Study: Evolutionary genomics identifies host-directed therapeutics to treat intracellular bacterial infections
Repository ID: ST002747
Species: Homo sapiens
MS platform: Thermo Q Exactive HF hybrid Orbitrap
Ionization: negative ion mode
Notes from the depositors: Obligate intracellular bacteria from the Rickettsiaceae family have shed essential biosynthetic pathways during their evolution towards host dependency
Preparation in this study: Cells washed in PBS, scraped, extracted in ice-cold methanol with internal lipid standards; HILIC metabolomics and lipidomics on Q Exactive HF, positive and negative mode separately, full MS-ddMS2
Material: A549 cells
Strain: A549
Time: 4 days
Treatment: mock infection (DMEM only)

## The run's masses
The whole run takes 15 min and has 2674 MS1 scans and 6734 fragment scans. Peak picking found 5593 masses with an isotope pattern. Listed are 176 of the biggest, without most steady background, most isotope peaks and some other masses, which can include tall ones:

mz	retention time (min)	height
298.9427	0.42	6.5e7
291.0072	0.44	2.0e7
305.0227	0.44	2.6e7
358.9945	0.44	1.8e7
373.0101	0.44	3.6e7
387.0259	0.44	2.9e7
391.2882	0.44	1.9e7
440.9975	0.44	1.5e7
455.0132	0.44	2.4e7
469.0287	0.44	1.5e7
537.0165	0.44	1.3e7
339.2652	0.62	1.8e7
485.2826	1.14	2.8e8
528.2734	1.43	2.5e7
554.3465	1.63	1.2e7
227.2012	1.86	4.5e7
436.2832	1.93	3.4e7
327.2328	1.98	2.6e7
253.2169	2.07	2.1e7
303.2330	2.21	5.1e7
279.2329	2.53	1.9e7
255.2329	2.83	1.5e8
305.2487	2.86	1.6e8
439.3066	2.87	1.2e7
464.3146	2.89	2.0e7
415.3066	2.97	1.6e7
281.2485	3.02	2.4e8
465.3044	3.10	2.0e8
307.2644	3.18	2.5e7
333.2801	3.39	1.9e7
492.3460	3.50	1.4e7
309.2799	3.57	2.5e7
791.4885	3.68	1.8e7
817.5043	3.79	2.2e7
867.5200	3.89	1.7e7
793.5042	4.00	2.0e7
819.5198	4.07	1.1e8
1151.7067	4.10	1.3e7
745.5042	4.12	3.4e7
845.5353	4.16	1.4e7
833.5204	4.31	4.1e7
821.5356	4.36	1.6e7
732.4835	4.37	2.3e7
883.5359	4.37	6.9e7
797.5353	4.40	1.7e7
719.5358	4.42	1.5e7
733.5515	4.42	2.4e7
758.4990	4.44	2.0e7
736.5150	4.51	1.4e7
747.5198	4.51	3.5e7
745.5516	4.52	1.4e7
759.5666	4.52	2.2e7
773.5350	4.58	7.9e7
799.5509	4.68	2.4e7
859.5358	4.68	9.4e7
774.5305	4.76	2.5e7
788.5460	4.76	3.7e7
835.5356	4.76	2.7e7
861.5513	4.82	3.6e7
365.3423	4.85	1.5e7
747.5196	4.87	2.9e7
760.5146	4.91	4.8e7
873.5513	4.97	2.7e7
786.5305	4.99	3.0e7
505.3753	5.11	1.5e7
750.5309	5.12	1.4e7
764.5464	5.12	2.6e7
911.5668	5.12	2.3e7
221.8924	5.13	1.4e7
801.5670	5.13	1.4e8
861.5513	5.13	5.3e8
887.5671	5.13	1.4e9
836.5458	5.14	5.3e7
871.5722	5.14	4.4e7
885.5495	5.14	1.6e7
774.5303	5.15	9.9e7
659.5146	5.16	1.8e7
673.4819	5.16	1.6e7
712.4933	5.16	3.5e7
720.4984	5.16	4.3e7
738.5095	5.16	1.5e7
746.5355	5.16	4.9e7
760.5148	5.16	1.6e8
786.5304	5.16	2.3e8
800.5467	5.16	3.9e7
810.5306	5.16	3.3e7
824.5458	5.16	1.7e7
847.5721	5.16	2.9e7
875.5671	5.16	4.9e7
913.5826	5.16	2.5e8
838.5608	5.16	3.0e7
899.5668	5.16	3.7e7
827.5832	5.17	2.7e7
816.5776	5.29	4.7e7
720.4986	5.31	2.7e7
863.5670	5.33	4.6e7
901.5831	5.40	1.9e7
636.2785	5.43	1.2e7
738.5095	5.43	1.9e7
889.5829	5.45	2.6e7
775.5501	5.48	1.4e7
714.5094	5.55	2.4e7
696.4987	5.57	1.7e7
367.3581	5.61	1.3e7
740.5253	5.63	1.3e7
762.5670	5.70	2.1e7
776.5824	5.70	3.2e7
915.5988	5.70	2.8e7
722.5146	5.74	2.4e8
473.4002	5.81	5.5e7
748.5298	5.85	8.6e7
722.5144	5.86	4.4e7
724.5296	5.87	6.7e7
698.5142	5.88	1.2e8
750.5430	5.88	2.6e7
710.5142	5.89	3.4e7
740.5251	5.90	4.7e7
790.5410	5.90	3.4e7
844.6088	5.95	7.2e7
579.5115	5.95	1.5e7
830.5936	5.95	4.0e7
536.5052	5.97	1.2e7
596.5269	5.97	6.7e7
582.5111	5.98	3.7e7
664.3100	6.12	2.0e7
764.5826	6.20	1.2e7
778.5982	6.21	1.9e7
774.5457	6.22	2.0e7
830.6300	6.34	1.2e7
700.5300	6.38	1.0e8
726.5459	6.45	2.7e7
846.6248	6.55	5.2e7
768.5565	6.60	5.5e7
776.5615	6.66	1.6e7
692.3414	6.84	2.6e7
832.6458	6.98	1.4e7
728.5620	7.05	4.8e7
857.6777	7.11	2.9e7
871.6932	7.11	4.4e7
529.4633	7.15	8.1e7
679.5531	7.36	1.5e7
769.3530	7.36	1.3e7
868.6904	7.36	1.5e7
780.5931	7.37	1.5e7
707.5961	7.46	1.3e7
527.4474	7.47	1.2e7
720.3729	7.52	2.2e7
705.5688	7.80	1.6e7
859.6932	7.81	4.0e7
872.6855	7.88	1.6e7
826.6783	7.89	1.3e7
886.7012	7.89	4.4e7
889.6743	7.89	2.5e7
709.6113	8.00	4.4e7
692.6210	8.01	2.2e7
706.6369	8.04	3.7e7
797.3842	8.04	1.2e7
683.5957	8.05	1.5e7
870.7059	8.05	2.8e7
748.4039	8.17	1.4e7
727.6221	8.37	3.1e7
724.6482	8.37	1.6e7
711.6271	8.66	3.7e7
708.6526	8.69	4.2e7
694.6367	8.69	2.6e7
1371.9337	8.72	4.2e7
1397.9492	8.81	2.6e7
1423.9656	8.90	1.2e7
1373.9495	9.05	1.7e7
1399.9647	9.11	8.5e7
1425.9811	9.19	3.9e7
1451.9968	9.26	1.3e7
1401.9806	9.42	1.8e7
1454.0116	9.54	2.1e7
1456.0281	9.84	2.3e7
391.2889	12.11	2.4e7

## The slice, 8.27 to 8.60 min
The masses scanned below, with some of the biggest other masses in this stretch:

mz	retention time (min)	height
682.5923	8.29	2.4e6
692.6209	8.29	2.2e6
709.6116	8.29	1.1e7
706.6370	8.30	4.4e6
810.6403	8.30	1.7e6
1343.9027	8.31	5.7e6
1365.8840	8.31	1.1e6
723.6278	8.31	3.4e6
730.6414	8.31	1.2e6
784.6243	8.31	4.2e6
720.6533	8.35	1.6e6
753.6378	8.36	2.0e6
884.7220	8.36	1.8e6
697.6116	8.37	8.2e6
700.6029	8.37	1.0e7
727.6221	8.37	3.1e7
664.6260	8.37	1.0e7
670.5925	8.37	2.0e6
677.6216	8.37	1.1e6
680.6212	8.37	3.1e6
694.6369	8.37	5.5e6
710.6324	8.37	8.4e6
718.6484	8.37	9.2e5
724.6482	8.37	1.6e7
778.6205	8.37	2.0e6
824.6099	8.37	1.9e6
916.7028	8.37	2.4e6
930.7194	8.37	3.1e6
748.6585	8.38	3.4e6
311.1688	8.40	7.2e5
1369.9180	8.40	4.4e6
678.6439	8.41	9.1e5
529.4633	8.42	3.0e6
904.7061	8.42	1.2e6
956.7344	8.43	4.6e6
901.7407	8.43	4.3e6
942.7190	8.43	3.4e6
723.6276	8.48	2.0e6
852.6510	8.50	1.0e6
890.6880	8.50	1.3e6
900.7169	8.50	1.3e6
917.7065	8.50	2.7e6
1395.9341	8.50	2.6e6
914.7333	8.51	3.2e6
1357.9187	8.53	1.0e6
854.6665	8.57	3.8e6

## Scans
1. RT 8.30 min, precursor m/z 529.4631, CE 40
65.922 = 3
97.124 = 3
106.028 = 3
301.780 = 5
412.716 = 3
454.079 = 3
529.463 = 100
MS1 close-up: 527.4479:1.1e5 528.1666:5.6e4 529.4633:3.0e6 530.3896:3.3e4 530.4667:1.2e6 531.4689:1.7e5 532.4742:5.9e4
Best ion formula, uncertain: C35H61O3-. This scan alone may not settle the call.

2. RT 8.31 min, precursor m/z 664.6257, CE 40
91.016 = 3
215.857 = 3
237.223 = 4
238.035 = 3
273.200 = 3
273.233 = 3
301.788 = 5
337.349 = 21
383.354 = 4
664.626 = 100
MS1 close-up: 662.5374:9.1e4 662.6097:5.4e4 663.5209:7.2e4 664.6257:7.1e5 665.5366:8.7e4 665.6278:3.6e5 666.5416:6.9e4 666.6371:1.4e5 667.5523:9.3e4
Best ion formula, uncertain: C42H82NO4-.

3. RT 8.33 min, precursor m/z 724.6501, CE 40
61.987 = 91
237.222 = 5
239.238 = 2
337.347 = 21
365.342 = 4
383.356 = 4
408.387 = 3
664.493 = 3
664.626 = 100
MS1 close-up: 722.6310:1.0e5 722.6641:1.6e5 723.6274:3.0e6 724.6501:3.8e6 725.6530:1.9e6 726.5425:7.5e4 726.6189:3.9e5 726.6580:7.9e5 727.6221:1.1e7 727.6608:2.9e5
Comes out with scan 2, and the two masses fit one molecule, C42H83NO4, as [M-H]- there and [M+CH3COO]- here. So this ion is probably C44H86NO6-.
Peak assignments: m/z 664.626 C42H82NO4- (C2H4O2 lost) | m/z 365.342 C24H45O2- | m/z 337.347 C23H45O- | m/z 237.222 C16H29O-

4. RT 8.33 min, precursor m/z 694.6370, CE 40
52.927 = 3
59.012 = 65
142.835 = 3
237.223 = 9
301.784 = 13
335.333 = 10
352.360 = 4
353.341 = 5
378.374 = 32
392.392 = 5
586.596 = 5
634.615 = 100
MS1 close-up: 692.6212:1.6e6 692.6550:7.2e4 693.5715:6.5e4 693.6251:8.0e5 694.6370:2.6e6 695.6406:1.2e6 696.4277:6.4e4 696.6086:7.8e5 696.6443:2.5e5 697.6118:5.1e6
Composition C43H84NO5-; not identified further. Confidence 1.00. Class: Sphingolipids.
Peak assignments: m/z 634.615 C41H80NO3- (C2H4O2 lost) | m/z 378.374 C25H48NO- | m/z 237.223 C16H29O-

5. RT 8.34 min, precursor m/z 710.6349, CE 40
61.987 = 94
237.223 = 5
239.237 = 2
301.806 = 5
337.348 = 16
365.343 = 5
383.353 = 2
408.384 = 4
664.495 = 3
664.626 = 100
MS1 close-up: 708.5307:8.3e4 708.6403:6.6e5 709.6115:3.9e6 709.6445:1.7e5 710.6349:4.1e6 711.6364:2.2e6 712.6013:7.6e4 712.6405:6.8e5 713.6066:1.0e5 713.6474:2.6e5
Elutes with scan 2, and the two masses fit one molecule, C42H83NO4, as [M-H]- there and [M+HCOO]- here. The ion is then C43H84NO6-.

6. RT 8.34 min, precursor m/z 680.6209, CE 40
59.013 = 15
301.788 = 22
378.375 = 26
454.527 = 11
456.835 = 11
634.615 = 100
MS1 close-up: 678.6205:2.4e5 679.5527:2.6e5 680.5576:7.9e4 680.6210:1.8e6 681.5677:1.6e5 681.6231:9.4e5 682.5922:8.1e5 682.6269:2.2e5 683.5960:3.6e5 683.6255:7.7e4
Elutes with scan 4, and together they fit one molecule, C41H81NO3, as [M+CH3COO]- there and [M+HCOO]- here. That would make the ion C42H82NO5-.
Peak assignments: m/z 634.615 C41H80NO3- (CH2O2 lost) | m/z 59.013 C2H3O2-

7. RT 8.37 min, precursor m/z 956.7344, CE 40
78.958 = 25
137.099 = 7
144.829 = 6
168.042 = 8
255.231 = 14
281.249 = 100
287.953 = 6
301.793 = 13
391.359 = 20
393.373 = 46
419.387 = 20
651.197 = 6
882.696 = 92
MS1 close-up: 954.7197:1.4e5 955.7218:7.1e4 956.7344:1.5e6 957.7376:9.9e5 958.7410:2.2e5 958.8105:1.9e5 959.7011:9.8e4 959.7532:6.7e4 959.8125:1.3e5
The fragments point to phosphatidylcholine: PC 18:1_26:1, C52H100NO8P, [M+CH3COO]-. Double-bond positions are not determined.
Peak assignments: m/z 882.696 C51H97NO8P- (C3H6O2 lost) | m/z 393.373 C26H49O2- | m/z 281.249 C18H33O2- | m/z 168.042 C4H11NO4P- | m/z 78.958 O3P-

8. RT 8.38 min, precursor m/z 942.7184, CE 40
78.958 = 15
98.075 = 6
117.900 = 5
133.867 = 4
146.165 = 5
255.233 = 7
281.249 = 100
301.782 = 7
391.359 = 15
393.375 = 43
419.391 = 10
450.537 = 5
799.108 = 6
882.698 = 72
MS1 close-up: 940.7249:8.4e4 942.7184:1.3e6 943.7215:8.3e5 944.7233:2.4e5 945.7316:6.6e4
Appears at about the same time as scan 7, and the two masses fit one molecule, C52H100NO8P, as [M+CH3COO]- there and [M+HCOO]- here. Lipid: PC 18:1_26:1 (C52H100NO8P, [M+HCOO]-).
Peak assignments: m/z 393.375 C26H49O2- | m/z 281.249 C18H33O2- | m/z 255.233 C16H31O2-

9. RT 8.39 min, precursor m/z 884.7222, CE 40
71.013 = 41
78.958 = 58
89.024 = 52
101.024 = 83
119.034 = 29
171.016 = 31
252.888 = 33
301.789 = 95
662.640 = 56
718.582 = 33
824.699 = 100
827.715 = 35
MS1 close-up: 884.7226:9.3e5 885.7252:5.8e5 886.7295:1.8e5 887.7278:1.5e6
Composition C51H98NO10-; not identified further. Confidence 1.00.
Peak assignments: m/z 824.699 C49H94NO8- (C2H4O2 lost) | m/z 718.582 C40H80NO9- (C11H18O lost) | m/z 119.034 C4H7O4- | m/z 101.024 C4H5O3- | m/z 89.024 C3H5O3- | m/z 71.013 C3H3O2-

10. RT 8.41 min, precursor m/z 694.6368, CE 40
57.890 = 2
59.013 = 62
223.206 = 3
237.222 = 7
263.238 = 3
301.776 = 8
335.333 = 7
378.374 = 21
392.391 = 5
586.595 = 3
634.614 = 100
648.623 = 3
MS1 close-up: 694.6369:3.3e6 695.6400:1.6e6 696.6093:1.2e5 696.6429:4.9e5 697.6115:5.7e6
Composition C43H84NO5-; not identified further. Confidence 1.00.
Peak assignments: m/z 634.614 C41H80NO3- (C2H4O2 lost) | m/z 378.374 C25H48NO- | m/z 237.222 C16H29O-

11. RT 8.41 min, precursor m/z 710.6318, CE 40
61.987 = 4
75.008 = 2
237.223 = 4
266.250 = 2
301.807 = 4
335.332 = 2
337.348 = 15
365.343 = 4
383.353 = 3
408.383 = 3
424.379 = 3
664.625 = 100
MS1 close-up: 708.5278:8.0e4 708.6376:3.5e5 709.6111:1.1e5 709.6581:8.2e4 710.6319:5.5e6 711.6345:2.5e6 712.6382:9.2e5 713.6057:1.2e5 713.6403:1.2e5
Appears at about the same time as scan 2, and the two masses fit one molecule, C42H83NO4, as [M-H]- there and [M+HCOO]- here. The ion is then C43H84NO6-.
Peak assignments: m/z 664.625 C42H82NO4- (CH2O2 lost) | m/z 365.343 C24H45O2- | m/z 337.348 C23H45O- | m/z 237.223 C16H29O-

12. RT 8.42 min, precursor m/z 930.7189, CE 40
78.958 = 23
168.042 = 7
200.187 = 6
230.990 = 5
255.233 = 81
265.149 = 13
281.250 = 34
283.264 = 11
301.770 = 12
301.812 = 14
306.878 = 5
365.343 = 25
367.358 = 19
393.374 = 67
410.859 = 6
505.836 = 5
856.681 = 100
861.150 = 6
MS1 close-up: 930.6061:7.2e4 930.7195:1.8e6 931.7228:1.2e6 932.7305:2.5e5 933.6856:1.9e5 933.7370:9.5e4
The fragments point to phosphatidylcholine: PC 16:0_26:1, C50H98NO8P, [M+CH3COO]-.
Peak assignments: m/z 856.681 C49H95NO8P- (C3H6O2 lost) | m/z 393.374 C26H49O2- | m/z 367.358 C24H47O2- | m/z 365.343 C24H45O2- | m/z 283.264 C18H35O2- | m/z 255.233 C16H31O2- | m/z 168.042 C4H11NO4P- | m/z 78.958 O3P-

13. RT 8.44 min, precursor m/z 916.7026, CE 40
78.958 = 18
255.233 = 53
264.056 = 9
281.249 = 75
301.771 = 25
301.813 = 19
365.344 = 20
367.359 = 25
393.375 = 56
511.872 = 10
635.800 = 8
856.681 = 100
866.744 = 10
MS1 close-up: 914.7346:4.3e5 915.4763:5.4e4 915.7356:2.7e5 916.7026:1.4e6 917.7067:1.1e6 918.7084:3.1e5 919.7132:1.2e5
Comes out with scan 12, and the two masses fit one molecule, C50H98NO8P, as [M+CH3COO]- there and [M+HCOO]- here. Fragments are those of a phosphatidylcholine. Mass fits PC 42:1, C50H98NO8P, as [M+HCOO]-.
Peak assignments: m/z 856.681 C49H95NO8P- (C2H4O2 lost) | m/z 367.359 C24H47O2- | m/z 281.249 C18H33O2- | m/z 255.233 C16H31O2-

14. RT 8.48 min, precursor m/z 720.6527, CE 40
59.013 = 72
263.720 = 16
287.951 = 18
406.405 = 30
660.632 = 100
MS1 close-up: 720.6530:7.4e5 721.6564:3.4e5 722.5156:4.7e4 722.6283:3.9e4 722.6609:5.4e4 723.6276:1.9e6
Composition C45H86NO5-; not identified further.

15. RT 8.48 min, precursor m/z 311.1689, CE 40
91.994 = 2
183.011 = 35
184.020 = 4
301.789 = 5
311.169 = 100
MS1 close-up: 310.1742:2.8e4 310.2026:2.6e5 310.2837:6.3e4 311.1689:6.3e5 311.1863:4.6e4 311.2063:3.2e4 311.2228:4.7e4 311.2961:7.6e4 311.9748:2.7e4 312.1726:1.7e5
Best ion formula, uncertain: C17H27O3S-. Confidence 0.64.
Structure candidates for C17H28O3S [M-H]-, most likely first: 35% 4-undecan-3-ylbenzenesulfonic acid, CCCCCCCCC(CC)c1ccc(S(=O)(=O)O)cc1 | 5% C11-LAS, CCCCCCC(CCCC)c1ccc(S(=O)(=O)O)cc1 | 4% 4-undecylbenzenesulfonic acid, CCCCCCCCCCCc1ccc(S(=O)(=O)O)cc1 | 56% other
Peak assignments: m/z 311.169 C17H27O3S- precursor | m/z 184.020 C8H8O3S-• | m/z 183.011 C8H7O3S- (C9H20 lost)

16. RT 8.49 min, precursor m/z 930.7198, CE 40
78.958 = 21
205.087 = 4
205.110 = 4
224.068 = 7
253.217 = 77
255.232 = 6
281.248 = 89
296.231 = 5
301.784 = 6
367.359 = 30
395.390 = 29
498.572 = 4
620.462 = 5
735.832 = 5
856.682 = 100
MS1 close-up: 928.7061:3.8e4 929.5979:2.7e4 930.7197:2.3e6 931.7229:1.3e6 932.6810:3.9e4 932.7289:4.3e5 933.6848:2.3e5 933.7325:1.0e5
Fragments are those of a phosphatidylcholine. Mass fits PC 42:1, C50H98NO8P, as [M+CH3COO]-.
Peak assignments: m/z 395.390 C26H51O2- | m/z 367.359 C24H47O2- | m/z 281.248 C18H33O2- | m/z 255.232 C16H31O2- | m/z 253.217 C16H29O2- | m/z 205.087 C12H13O3-

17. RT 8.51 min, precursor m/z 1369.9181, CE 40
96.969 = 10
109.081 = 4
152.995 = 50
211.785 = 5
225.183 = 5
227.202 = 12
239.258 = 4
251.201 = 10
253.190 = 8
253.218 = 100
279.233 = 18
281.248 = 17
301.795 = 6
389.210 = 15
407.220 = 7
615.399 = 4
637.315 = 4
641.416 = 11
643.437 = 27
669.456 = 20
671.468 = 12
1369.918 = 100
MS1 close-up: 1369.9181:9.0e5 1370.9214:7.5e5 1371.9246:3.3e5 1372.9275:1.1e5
Best ion formula, uncertain: C75H135O17P2-. Confidence 0.82. Class: Glycerophospholipids.
Peak assignments: m/z 1369.918 C75H135O17P2- precursor | m/z 407.220 C19H36O7P- | m/z 389.210 C19H34O6P- | m/z 281.248 C18H33O2- | m/z 279.233 C18H31O2- | m/z 253.218 C16H29O2- | m/z 251.201 C16H27O2- | m/z 227.202 C14H27O2- | m/z 152.995 C3H6O5P- | m/z 96.969 H2O4P-

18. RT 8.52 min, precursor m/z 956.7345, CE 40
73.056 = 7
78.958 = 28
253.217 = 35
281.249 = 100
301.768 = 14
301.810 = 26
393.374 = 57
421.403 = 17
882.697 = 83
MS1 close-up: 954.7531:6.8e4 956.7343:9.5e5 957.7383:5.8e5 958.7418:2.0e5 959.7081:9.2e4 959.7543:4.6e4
phosphatidylcholine; PC 18:1_26:1; C52H100NO8P; [M+CH3COO]-. Chain lengths come from the fragments; sn-positions and double-bond positions are open.
Peak assignments: m/z 882.697 C51H97NO8P- (C3H6O2 lost) | m/z 393.374 C26H49O2- | m/z 281.249 C18H33O2- | m/z 253.217 C16H29O2- | m/z 78.958 O3P-

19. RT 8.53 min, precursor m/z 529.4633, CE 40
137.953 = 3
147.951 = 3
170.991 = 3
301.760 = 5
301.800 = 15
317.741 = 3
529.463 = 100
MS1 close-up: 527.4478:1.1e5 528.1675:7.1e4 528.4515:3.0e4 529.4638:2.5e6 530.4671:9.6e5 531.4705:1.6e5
Best ion formula, uncertain: C35H61O3-. This scan alone may not settle the call.

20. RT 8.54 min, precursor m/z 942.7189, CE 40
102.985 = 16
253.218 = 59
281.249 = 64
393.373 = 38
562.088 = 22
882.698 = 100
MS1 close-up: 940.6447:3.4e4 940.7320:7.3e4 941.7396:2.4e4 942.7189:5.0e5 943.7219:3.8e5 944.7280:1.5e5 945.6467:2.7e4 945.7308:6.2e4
Appears at about the same time as scan 7, and together they fit one molecule, C52H100NO8P, as [M+CH3COO]- there and [M+HCOO]- here. Lipid: PC 18:1_26:1 (C52H100NO8P, [M+HCOO]-). Chain lengths come from the fragments; sn-positions and double-bond positions are open.
Peak assignments: m/z 393.373 C26H49O2- | m/z 281.249 C18H33O2-

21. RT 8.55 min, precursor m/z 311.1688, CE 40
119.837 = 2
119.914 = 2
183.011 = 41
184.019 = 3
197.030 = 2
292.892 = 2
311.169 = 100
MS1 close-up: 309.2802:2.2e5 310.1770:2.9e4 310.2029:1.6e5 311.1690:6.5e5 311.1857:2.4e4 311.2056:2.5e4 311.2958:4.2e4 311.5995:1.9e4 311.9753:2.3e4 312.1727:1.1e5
C17H27O3S-; most likely C17H28O3S as [M-H]-. No structure assigned. Confidence 0.98.
Structure candidates for C17H28O3S [M-H]-, most likely first: 13% 4-undecan-3-ylbenzenesulfonic acid, CCCCCCCCC(CC)c1ccc(S(=O)(=O)O)cc1 | 11% 4-undecan-6-ylbenzenesulfonic acid, CCCCCC(CCCCC)c1ccc(S(=O)(=O)O)cc1 | 7% C11-LAS, CCCCCCC(CCCC)c1ccc(S(=O)(=O)O)cc1 | 7% 4-undecan-2-ylbenzenesulfonic acid, CCCCCCCCCC(C)c1ccc(S(=O)(=O)O)cc1 | 62% other
Peak assignments: m/z 311.169 C17H27O3S- precursor | m/z 183.011 C8H7O3S- (C9H20 lost)

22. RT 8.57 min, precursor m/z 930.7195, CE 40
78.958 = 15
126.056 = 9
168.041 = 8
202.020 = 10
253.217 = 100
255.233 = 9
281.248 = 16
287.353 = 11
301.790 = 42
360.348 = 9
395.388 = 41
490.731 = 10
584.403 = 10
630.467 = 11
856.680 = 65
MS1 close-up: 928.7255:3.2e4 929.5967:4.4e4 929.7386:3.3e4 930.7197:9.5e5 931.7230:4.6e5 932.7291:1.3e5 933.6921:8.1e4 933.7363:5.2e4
The fragments point to phosphatidylcholine: PC 16:1_26:0, C50H98NO8P, [M+CH3COO]-. Chain lengths come from the fragments; sn-positions and double-bond positions are open.
Peak assignments: m/z 856.680 C49H95NO8P- (C3H6O2 lost) | m/z 360.348 C21H46NO3- | m/z 281.248 C18H33O2- | m/z 255.233 C16H31O2- | m/z 253.217 C16H29O2- | m/z 126.056 C6H8NO2-

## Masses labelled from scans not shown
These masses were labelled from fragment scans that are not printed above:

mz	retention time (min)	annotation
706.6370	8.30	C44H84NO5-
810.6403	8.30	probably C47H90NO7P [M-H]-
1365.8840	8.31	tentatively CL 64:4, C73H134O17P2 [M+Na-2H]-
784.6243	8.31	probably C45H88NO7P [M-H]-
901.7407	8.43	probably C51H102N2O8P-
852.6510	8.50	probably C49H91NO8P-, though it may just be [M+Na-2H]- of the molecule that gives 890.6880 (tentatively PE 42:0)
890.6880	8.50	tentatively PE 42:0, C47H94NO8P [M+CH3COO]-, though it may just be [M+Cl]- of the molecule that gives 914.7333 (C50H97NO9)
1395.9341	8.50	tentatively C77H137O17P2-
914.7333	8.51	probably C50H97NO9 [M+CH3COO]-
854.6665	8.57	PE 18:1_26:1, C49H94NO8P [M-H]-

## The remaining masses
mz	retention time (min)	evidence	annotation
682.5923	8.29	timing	probably [M+Cl]- of the molecule that gives 706.6370 (C42H81NO3)
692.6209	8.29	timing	probably [M+HCOO]- of the molecule that gives 706.6370 (C42H81NO3)
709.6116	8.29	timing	probably [M+NO3]- of the molecule that gives 706.6370 (C42H81NO3)
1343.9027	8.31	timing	probably [M-H]- of the molecule that gives 1365.8840 (tentatively CL 64:4)
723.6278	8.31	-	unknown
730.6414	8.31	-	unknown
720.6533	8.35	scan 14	probably C45H86NO5-
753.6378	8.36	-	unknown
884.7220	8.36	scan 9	C51H98NO10-
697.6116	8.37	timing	probably [M+NO3]- of the molecule that gives 694.6369 (C41H81NO3)
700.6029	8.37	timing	probably [M+Cl]- of the molecule that gives 724.6482 (C42H83NO4)
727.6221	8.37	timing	probably [M+NO3]- of the molecule that gives 724.6482 (C42H83NO4)
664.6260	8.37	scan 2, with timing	probably [M-H]- of the molecule that gives 724.6482 (C42H83NO4)
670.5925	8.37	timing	probably [M+Cl]- of the molecule that gives 694.6369 (C41H81NO3)
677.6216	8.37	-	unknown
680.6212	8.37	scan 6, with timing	probably [M+HCOO]- of the molecule that gives 694.6369 (C41H81NO3)
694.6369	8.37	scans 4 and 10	C43H84NO5-, which with 680.6212, 670.5925 and 697.6116 fits [M+CH3COO]- of C41H81NO3
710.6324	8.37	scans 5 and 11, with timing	probably [M+HCOO]- of the molecule that gives 724.6482 (C42H83NO4)
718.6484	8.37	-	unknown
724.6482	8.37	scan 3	C44H86NO6-, which with 664.6260, 710.6324, 700.6029, 727.6221 and 778.6205 fits [M+CH3COO]- of C42H83NO4
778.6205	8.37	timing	probably [M+CF3COO]- of the molecule that gives 724.6482 (C42H83NO4)
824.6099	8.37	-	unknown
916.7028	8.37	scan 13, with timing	probably [M+HCOO]- of the molecule that gives 930.7194 (PC 16:0_26:1)
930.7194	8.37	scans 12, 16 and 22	PC 16:0_26:1, C50H98NO8P [M+CH3COO]-
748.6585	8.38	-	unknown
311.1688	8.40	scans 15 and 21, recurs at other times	probably C17H28O3S [M-H]- (perhaps background, or a peak's tail)
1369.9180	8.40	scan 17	tentatively C75H135O17P2-
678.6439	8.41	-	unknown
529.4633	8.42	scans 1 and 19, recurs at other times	tentatively C35H61O3- (perhaps background, or a peak's tail)
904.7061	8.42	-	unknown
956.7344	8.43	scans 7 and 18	PC 18:1_26:1, C52H100NO8P [M+CH3COO]-
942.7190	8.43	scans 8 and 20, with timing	probably [M+HCOO]- of the molecule that gives 956.7344 (PC 18:1_26:1)
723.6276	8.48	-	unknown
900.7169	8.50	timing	probably [M+HCOO]- of the molecule that gives 914.7333 (C50H97NO9)
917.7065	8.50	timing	probably [M+NO3]- of the molecule that gives 914.7333 (C50H97NO9)
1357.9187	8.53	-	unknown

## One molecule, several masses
- At 8.30 min, 4 masses probably come from one molecule, C42H81NO3: 706.6370 [M+CH3COO]-, 692.6209 [M+HCOO]-, 682.5923 [M+Cl]- and 709.6116 [M+NO3]-.
- At 8.31 min, 2 masses probably come from one molecule, tentatively CL 64:4 (C73H134O17P2): 1365.8840 [M+Na-2H]- and 1343.9027 [M-H]-.
- At 8.37 min, 2 masses probably come from one molecule, PC 16:0_26:1 (C50H98NO8P): 930.7194 [M+CH3COO]- and 916.7028 [M+HCOO]-.
- At 8.37 min, 6 masses probably come from one molecule, C42H83NO4: 724.6482 [M+CH3COO]-, 664.6260 [M-H]-, 710.6324 [M+HCOO]-, 700.6029 [M+Cl]-, 727.6221 [M+NO3]- and 778.6205 [M+CF3COO]-.
- At 8.37 min, 4 masses probably come from one molecule, C41H81NO3: 694.6369 [M+CH3COO]-, 680.6212 [M+HCOO]-, 670.5925 [M+Cl]- and 697.6116 [M+NO3]-.
- At 8.43 min, 2 masses probably come from one molecule, PC 18:1_26:1 (C52H100NO8P): 956.7344 [M+CH3COO]- and 942.7190 [M+HCOO]-.
- At 8.51 min, 3 masses probably come from one molecule, C50H97NO9: 914.7333 [M+CH3COO]-, 900.7169 [M+HCOO]- and 917.7065 [M+NO3]-.